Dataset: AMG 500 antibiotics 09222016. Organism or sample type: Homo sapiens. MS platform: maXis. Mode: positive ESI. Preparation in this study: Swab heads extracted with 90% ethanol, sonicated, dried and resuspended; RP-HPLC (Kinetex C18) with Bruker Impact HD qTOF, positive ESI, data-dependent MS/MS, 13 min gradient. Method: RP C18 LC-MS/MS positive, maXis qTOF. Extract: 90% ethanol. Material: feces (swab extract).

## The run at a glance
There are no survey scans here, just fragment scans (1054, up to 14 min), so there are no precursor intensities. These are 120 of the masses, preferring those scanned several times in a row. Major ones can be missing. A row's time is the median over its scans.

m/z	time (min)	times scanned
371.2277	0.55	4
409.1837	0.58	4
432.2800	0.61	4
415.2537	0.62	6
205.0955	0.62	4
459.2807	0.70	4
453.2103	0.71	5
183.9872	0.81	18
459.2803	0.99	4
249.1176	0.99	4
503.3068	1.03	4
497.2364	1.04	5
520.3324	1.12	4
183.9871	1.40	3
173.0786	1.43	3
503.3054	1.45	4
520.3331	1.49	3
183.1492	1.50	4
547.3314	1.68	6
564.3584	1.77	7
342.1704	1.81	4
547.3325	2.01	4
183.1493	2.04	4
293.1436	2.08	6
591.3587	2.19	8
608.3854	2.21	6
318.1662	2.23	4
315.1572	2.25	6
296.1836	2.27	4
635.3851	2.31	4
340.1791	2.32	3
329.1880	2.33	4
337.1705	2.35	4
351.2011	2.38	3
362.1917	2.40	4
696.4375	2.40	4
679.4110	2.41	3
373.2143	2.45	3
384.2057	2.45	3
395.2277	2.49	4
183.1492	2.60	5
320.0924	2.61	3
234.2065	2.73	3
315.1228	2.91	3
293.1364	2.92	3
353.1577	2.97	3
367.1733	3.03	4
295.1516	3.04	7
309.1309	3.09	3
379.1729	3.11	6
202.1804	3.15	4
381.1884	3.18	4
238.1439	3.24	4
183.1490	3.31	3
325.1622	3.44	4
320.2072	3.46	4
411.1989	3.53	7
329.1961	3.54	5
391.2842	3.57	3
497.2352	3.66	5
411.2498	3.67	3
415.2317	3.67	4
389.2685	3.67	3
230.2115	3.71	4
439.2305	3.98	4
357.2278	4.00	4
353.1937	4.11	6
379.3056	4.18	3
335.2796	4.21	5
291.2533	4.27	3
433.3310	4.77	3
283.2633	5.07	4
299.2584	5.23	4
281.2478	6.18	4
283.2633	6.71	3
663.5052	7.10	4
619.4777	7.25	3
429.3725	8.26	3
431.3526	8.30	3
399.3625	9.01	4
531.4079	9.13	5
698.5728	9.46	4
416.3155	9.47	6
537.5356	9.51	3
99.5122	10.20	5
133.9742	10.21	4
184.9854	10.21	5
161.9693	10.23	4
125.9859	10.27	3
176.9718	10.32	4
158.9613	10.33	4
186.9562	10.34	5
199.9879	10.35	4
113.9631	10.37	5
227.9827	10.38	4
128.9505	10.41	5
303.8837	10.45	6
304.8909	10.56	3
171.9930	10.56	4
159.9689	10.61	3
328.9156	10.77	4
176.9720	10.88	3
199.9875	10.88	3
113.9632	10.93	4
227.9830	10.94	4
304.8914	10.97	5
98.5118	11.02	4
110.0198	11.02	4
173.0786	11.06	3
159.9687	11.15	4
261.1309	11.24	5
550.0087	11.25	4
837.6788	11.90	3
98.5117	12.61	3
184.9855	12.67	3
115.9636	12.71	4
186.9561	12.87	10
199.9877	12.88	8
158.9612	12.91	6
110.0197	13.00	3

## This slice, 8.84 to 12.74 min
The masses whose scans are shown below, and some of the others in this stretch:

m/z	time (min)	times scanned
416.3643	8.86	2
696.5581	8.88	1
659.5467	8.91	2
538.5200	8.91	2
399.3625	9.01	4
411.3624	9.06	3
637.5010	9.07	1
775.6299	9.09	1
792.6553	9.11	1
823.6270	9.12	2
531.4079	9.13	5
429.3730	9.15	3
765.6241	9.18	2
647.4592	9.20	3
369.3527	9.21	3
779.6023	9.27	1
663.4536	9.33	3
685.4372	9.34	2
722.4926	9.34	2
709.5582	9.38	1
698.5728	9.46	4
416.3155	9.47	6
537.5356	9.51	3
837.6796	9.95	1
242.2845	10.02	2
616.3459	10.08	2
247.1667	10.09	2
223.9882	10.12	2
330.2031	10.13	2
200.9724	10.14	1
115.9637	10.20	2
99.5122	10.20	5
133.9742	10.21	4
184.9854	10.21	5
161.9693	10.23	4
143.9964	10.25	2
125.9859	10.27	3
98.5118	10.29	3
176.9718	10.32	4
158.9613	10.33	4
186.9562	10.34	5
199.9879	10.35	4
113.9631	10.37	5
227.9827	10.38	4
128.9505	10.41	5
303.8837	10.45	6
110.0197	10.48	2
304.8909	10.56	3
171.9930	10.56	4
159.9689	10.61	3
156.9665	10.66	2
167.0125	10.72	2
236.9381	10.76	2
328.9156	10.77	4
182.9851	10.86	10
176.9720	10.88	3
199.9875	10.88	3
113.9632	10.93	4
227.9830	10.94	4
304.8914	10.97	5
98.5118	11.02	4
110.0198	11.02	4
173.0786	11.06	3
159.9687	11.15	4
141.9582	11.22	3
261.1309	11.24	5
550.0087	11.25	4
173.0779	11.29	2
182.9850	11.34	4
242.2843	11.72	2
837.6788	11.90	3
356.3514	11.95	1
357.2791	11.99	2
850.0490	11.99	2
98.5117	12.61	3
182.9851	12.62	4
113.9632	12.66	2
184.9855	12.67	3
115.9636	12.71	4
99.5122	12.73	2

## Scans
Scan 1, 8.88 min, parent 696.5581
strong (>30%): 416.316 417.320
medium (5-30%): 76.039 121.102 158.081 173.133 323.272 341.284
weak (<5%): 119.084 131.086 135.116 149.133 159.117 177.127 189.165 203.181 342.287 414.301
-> Likely CCCCCC=CCC=CCCCCCCCC(=O)OC1CCC2(C)C(CCC3C2CCC2(C)C(C(C)CCC(=O)NCC(=O)O)CCC32)C1 or a close isomer (C44H73NO5, [M+H]+). Confidence 0.73. Likely class: Steroids and steroid derivatives.
Peak assignments:
416.316 C26H42NO3+
414.301 C26H40NO3+
341.284 C24H37O+
323.272 C24H35+
177.127 C12H17O+
173.133 C13H17+
159.117 C12H15+
158.081 C7H12NO3+
149.133 C11H17+
135.116 C10H15+
131.086 C10H11+
121.102 C9H13+
76.039 C2H6NO2+

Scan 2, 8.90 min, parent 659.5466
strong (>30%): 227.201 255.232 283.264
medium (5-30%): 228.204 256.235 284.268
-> Tentative composition C38H75O8+. Another ion of the same compound would help confirm this. Confidence 0.71.
Peak assignments:
283.264 C18H35O2+
255.232 C16H31O2+
227.201 C14H27O2+

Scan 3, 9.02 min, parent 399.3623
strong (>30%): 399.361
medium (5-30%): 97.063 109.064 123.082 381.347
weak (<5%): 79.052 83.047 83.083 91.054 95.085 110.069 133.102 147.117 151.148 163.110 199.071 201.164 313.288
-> The ion is C28H47O+. This scan alone may not settle the call.

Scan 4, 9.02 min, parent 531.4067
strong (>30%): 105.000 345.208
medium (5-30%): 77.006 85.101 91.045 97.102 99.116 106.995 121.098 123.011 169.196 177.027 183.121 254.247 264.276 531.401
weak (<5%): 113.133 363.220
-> Likely CCCCCCCCCCCCOC(=O)CCSCCC(=O)OCCCCCCC(O)CCCCC or a close isomer (C30H58O5S, [M+H]+). Confidence 0.82. Likely class: Carboxylic acids and derivatives.
Peak assignments:
531.401 C30H59O5S+ (precursor)
363.220 C18H35O5S+
345.208 C18H33O4S+
183.121 C11H19S+
123.011 C3H7O3S+
113.133 C8H17+
105.000 C3H5O2S+
99.116 C7H15+
97.102 C7H13+
85.101 C6H13+
77.006 C2H5OS+
Ranked candidates for C30H58O5S [M+H]+:
CCCCCCCCCCCCOC(=O)CCSCCC(=O)OCCCCCCC(O)CCCCC: 0.16
CCCCCCCCCCCCOC(=O)CCSCC(O)C(=O)OCCCCCCCCCCCC: 0.14
Didodecyl 3,3'-sulphinylbispropionate, CCCCCCCCCCCCOC(=O)CC[S+]([O-])CCC(=O)OCCCCCCCCCCCC: 0.08
CCCCCCCCCCCCOC(=O)CCSCCC(=O)OCCCCCCCCCCCCO (in silico): 0.03
other: 0.59

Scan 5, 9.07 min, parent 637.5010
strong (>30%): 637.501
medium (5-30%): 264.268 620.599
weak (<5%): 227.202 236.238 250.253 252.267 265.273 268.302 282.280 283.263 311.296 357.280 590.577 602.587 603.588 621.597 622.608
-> Tentatively the lipid HexCer 27:0;O3 (C33H65NO9, [M+NH4]+). This scan alone may not settle the call. Confidence 0.69.
Peak assignments:
637.501 C33H69N2O9+ (precursor)
311.296 C20H39O2+
283.263 C18H35O2+
282.280 C18H36NO+
264.268 C18H34N+
252.267 C17H34N+
250.253 C17H32N+
236.238 C16H30N+

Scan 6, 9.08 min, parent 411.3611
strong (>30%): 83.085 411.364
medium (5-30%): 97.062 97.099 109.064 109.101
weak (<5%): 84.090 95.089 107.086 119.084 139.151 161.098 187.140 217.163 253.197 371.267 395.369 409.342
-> Tentative composition C29H47O+. Confidence 0.59.
Peak assignments:
411.364 C29H47O+ (precursor)
109.101 C8H13+
109.064 C7H9O+
107.086 C8H11+
83.085 C6H11+
Ranked candidates for C29H46O [M+H]+:
Stigmasta-4,22-dien-3-one, CCC(C=CC(C)C1CCC2C3CCC4=CC(=O)CCC4(C)C3CCC12C)C(C)C: 0.15
CCC(=CCC(C)C)C(C)C1CCC2C3CCC4=CC(=O)CCC4(C)C3CCC12C: 0.11
CC=C(CCC(C)C1CCC2C3CCC4=CC(=O)CCC4(C)C3CCC12C)C(C)C: 0.04
C=C(CCC(C)C1CCC2C3CCC4=CC(=O)CCC4(C)C3CCC12C)C(C)(C)C: 0.04
other: 0.66

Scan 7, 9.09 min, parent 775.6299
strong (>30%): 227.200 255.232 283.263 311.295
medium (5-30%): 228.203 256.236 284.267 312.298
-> Tentative composition C44H87O10+. Another ion of the same compound would help confirm this. Confidence 0.87.
Peak assignments:
311.295 C20H39O2+
283.263 C18H35O2+
255.232 C16H31O2+
227.200 C14H27O2+

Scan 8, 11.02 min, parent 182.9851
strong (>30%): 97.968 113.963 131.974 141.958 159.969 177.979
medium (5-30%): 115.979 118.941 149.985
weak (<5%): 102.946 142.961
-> Reads as inorganic or metal-containing ion. Confidence 0.80.

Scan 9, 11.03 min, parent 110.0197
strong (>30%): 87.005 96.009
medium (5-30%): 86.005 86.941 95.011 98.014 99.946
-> Reads as inorganic or metal-containing ion. This scan alone may not settle the call. Confidence 0.90.

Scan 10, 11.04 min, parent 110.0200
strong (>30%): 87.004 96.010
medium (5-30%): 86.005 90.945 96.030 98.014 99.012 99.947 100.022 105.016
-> Reads as inorganic or metal-containing ion. This scan alone may not settle the call. Confidence 0.90.

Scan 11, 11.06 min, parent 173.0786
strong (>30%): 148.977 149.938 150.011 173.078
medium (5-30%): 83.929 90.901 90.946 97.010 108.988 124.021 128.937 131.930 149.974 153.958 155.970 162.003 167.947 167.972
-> Reads as inorganic or metal-containing ion. This scan alone may not settle the call. Confidence 0.75.

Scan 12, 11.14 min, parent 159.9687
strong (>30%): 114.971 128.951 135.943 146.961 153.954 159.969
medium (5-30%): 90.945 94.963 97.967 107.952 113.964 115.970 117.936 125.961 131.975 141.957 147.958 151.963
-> Reads as inorganic or metal-containing ion. Confidence 0.80.

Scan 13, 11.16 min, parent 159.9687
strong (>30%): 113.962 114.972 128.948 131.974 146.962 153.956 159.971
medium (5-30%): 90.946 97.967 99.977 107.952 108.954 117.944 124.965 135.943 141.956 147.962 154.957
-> Reads as inorganic or metal-containing ion. Confidence 0.80.

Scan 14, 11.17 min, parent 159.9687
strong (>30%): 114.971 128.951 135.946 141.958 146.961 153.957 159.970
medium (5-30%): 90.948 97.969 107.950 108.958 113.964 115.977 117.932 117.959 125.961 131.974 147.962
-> Reads as inorganic or metal-containing ion. Confidence 0.80.

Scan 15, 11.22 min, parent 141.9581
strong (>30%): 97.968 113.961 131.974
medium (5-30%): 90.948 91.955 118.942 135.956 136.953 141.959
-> Reads as inorganic or metal-containing ion. Confidence 0.80.

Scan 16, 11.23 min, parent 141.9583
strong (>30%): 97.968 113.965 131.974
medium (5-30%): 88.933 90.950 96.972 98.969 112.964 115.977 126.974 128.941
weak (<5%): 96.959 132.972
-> Reads as inorganic or metal-containing ion. Confidence 0.80.

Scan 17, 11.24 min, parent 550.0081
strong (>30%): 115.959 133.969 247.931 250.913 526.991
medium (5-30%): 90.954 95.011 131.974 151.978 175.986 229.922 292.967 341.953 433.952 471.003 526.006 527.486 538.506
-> Reads as inorganic or metal-containing ion. This scan alone may not settle the call. Confidence 0.75.

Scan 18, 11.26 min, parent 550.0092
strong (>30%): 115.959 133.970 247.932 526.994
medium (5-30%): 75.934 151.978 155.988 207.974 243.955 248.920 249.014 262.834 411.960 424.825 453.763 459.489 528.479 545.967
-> Reads as inorganic or metal-containing ion. This scan alone may not settle the call. Confidence 0.71.

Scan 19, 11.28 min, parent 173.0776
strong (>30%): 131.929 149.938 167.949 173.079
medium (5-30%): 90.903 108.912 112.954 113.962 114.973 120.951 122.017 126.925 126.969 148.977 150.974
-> Tentative composition C6H14NaO4+. This scan alone may not settle the call. Some main peaks are unassigned, so the spectrum may be mixed.

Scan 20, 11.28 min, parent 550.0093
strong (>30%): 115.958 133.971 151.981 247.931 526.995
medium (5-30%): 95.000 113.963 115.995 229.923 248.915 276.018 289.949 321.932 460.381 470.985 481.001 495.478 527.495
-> Reads as inorganic or metal-containing ion. This scan alone may not settle the call. Confidence 0.68.

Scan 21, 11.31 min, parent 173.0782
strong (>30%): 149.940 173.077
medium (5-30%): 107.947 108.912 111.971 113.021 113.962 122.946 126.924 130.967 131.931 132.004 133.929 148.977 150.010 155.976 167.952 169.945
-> Tentative composition C6H14NaO4+. This scan alone may not settle the call. Some main peaks are unassigned, so the spectrum may be mixed.

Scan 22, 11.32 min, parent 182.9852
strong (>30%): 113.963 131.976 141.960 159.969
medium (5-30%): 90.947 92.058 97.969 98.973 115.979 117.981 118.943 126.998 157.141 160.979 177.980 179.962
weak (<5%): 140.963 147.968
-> Reads as inorganic or metal-containing ion. Confidence 0.80.

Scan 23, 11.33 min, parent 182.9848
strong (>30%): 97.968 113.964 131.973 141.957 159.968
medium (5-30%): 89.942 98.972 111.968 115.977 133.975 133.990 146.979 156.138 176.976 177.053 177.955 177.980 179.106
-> Reads as inorganic or metal-containing ion. Confidence 0.80.

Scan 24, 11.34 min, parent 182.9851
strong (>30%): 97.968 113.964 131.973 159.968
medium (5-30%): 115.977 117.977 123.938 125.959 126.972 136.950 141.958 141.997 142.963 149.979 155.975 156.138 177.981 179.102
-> Reads as inorganic or metal-containing ion. Confidence 0.80.

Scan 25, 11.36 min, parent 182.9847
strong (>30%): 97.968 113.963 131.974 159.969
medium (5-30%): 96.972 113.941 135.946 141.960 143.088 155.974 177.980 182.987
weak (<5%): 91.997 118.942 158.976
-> Reads as inorganic or metal-containing ion. Confidence 0.80.

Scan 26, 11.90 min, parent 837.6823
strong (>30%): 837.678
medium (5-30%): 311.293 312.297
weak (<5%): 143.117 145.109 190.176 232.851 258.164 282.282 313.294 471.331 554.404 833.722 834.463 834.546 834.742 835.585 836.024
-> Tentative composition C48H94NaO9+. Another ion of the same compound would help confirm this.

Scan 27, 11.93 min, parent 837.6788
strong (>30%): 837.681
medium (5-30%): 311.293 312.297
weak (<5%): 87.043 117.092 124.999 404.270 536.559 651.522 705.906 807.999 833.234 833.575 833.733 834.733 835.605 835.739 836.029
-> Tentative composition C48H94NaO9+. Another ion of the same compound would help confirm this.

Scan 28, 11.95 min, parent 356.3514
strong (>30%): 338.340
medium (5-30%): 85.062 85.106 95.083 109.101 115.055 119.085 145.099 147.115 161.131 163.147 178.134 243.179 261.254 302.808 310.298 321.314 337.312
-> The ion is C22H46NO2+. Confidence 0.98.
Peak assignments:
338.340 C22H44NO+ (loss of H2O)
321.314 C22H41O+ (loss of H2O + NH3)
119.085 C9H11+
109.101 C8H13+

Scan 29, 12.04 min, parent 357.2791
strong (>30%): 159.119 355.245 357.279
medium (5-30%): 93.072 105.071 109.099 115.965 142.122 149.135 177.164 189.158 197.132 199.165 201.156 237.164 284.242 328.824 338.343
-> Tentative composition C24H37O2+. This scan alone may not settle the call. Some main peaks are unassigned, so the spectrum may be mixed.

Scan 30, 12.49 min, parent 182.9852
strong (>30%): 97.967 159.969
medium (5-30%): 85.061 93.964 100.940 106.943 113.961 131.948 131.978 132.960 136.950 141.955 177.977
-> Reads as inorganic or metal-containing ion. Confidence 0.80.

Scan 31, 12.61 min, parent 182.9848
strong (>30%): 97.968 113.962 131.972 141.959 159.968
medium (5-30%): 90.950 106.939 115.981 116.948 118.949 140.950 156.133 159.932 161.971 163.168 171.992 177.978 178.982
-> Reads as inorganic or metal-containing ion. Confidence 0.80.

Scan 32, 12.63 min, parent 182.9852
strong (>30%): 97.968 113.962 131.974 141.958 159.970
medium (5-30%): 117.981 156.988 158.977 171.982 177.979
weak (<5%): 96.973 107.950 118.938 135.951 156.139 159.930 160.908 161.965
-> Reads as inorganic or metal-containing ion. Confidence 0.80.

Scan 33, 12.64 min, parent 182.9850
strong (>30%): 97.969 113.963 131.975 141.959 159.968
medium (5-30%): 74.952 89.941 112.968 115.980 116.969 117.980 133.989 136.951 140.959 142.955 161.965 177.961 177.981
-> Reads as inorganic or metal-containing ion. Confidence 0.80.

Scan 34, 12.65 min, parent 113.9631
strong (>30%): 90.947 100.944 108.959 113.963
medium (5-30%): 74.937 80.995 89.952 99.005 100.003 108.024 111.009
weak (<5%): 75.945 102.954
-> Reads as inorganic or metal-containing ion. Confidence 0.80.

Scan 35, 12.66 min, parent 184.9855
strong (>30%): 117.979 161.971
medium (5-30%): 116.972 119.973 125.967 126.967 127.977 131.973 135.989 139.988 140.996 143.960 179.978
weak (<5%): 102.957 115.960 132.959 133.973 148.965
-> Reads as inorganic or metal-containing ion. Confidence 0.80.

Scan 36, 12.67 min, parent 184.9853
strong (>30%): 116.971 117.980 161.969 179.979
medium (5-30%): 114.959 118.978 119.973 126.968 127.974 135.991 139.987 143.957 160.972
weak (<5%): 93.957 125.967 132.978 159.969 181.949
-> Reads as inorganic or metal-containing ion. Confidence 0.80.

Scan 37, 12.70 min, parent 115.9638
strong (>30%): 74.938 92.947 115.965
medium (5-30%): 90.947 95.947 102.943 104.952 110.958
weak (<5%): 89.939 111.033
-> Reads as inorganic or metal-containing ion. Confidence 0.80.

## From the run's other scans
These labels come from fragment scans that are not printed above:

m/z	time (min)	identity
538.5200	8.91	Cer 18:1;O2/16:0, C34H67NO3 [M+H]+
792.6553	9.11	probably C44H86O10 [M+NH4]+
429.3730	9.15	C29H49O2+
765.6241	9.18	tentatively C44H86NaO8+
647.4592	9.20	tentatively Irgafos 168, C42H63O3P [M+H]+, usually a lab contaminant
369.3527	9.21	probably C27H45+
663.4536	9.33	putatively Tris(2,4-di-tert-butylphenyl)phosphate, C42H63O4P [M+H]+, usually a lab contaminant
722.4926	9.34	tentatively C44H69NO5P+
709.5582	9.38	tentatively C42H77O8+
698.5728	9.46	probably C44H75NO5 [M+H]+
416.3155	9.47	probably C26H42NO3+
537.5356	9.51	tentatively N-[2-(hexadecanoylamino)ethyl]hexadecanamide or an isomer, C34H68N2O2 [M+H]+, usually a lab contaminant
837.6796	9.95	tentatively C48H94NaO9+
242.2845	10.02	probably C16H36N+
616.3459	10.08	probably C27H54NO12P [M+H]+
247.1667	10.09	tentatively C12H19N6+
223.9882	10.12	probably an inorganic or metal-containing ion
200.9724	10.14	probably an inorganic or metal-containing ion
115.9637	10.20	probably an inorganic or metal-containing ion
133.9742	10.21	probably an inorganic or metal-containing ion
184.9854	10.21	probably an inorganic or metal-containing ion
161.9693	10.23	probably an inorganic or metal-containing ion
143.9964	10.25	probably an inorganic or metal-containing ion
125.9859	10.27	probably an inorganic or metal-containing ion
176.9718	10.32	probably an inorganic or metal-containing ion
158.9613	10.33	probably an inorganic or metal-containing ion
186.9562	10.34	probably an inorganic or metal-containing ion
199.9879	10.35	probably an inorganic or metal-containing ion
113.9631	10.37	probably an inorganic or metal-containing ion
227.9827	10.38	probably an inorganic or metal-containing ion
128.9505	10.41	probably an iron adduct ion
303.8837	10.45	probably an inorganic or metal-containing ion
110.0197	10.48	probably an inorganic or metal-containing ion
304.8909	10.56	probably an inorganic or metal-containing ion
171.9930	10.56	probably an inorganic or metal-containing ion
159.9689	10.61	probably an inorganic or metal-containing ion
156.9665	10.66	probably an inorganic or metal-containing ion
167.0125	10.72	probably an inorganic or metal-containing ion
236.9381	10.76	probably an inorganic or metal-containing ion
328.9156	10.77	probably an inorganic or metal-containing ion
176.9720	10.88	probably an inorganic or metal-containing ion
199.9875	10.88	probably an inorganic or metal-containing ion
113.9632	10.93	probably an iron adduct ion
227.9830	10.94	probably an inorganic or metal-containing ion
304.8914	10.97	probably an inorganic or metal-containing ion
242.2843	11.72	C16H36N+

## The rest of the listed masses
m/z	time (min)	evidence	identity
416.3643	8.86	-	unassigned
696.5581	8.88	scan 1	likely CCCCCC=CCC=CCCCCCCCC(=O)OC1CCC2(C)C(CCC3C2CCC2(C)C(C(C)CCC(=O)NCC(=O)O)CCC32)C1 or an isomer, C44H73NO5 [M+H]+
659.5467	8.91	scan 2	tentatively C38H75O8+
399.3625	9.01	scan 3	probably C28H47O+
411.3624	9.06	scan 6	tentatively C29H47O+
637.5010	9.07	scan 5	tentatively HexCer 27:0;O3, C33H65NO9 [M+NH4]+
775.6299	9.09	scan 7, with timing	probably [M+H]+ of the molecule that gives 792.6553 (C44H86O10)
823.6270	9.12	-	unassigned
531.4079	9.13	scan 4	likely CCCCCCCCCCCCOC(=O)CCSCCC(=O)OCCCCCCC(O)CCCCC or an isomer, C30H58O5S [M+H]+, usually a lab contaminant
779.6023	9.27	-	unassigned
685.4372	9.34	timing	probably [M+Na]+ of the molecule that gives 663.4536 (putatively Tris(2,4-di-tert-butylphenyl)phosphate), usually a lab contaminant
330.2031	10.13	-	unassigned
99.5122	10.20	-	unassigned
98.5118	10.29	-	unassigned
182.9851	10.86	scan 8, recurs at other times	probably an inorganic or metal-containing ion (perhaps background, or a peak's tail)
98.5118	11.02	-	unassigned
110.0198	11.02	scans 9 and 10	probably an inorganic or metal-containing ion
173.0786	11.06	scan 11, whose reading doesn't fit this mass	unassigned
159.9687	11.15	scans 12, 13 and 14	probably an inorganic or metal-containing ion
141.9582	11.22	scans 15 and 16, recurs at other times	probably an inorganic or metal-containing ion (perhaps background, or a peak's tail)
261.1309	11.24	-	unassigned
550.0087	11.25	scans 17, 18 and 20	probably an inorganic or metal-containing ion
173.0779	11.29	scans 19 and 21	tentatively C6H14NaO4+ (the spectrum may be mixed)
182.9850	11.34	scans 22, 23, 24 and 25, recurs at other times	probably an inorganic or metal-containing ion (perhaps background, or a peak's tail)
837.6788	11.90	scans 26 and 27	tentatively C48H94NaO9+
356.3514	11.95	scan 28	C22H46NO2+
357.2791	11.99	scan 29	tentatively C24H37O2+ (the spectrum may be mixed)
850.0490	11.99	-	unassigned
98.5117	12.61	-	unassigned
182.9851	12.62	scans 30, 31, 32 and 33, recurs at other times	probably an inorganic or metal-containing ion (perhaps background, or a peak's tail)
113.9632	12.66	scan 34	probably an inorganic or metal-containing ion
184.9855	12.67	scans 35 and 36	probably an inorganic or metal-containing ion
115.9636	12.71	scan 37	probably an inorganic or metal-containing ion
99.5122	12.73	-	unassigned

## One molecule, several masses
- At 9.11 min, 2 masses probably come from one molecule, C44H86O10: 792.6553 [M+NH4]+ and 775.6299 [M+H]+.
- At 9.33 min, 2 masses probably come from one molecule, putatively Tris(2,4-di-tert-butylphenyl)phosphate (C42H63O4P), usually a lab contaminant: 663.4536 [M+H]+ and 685.4372 [M+Na]+.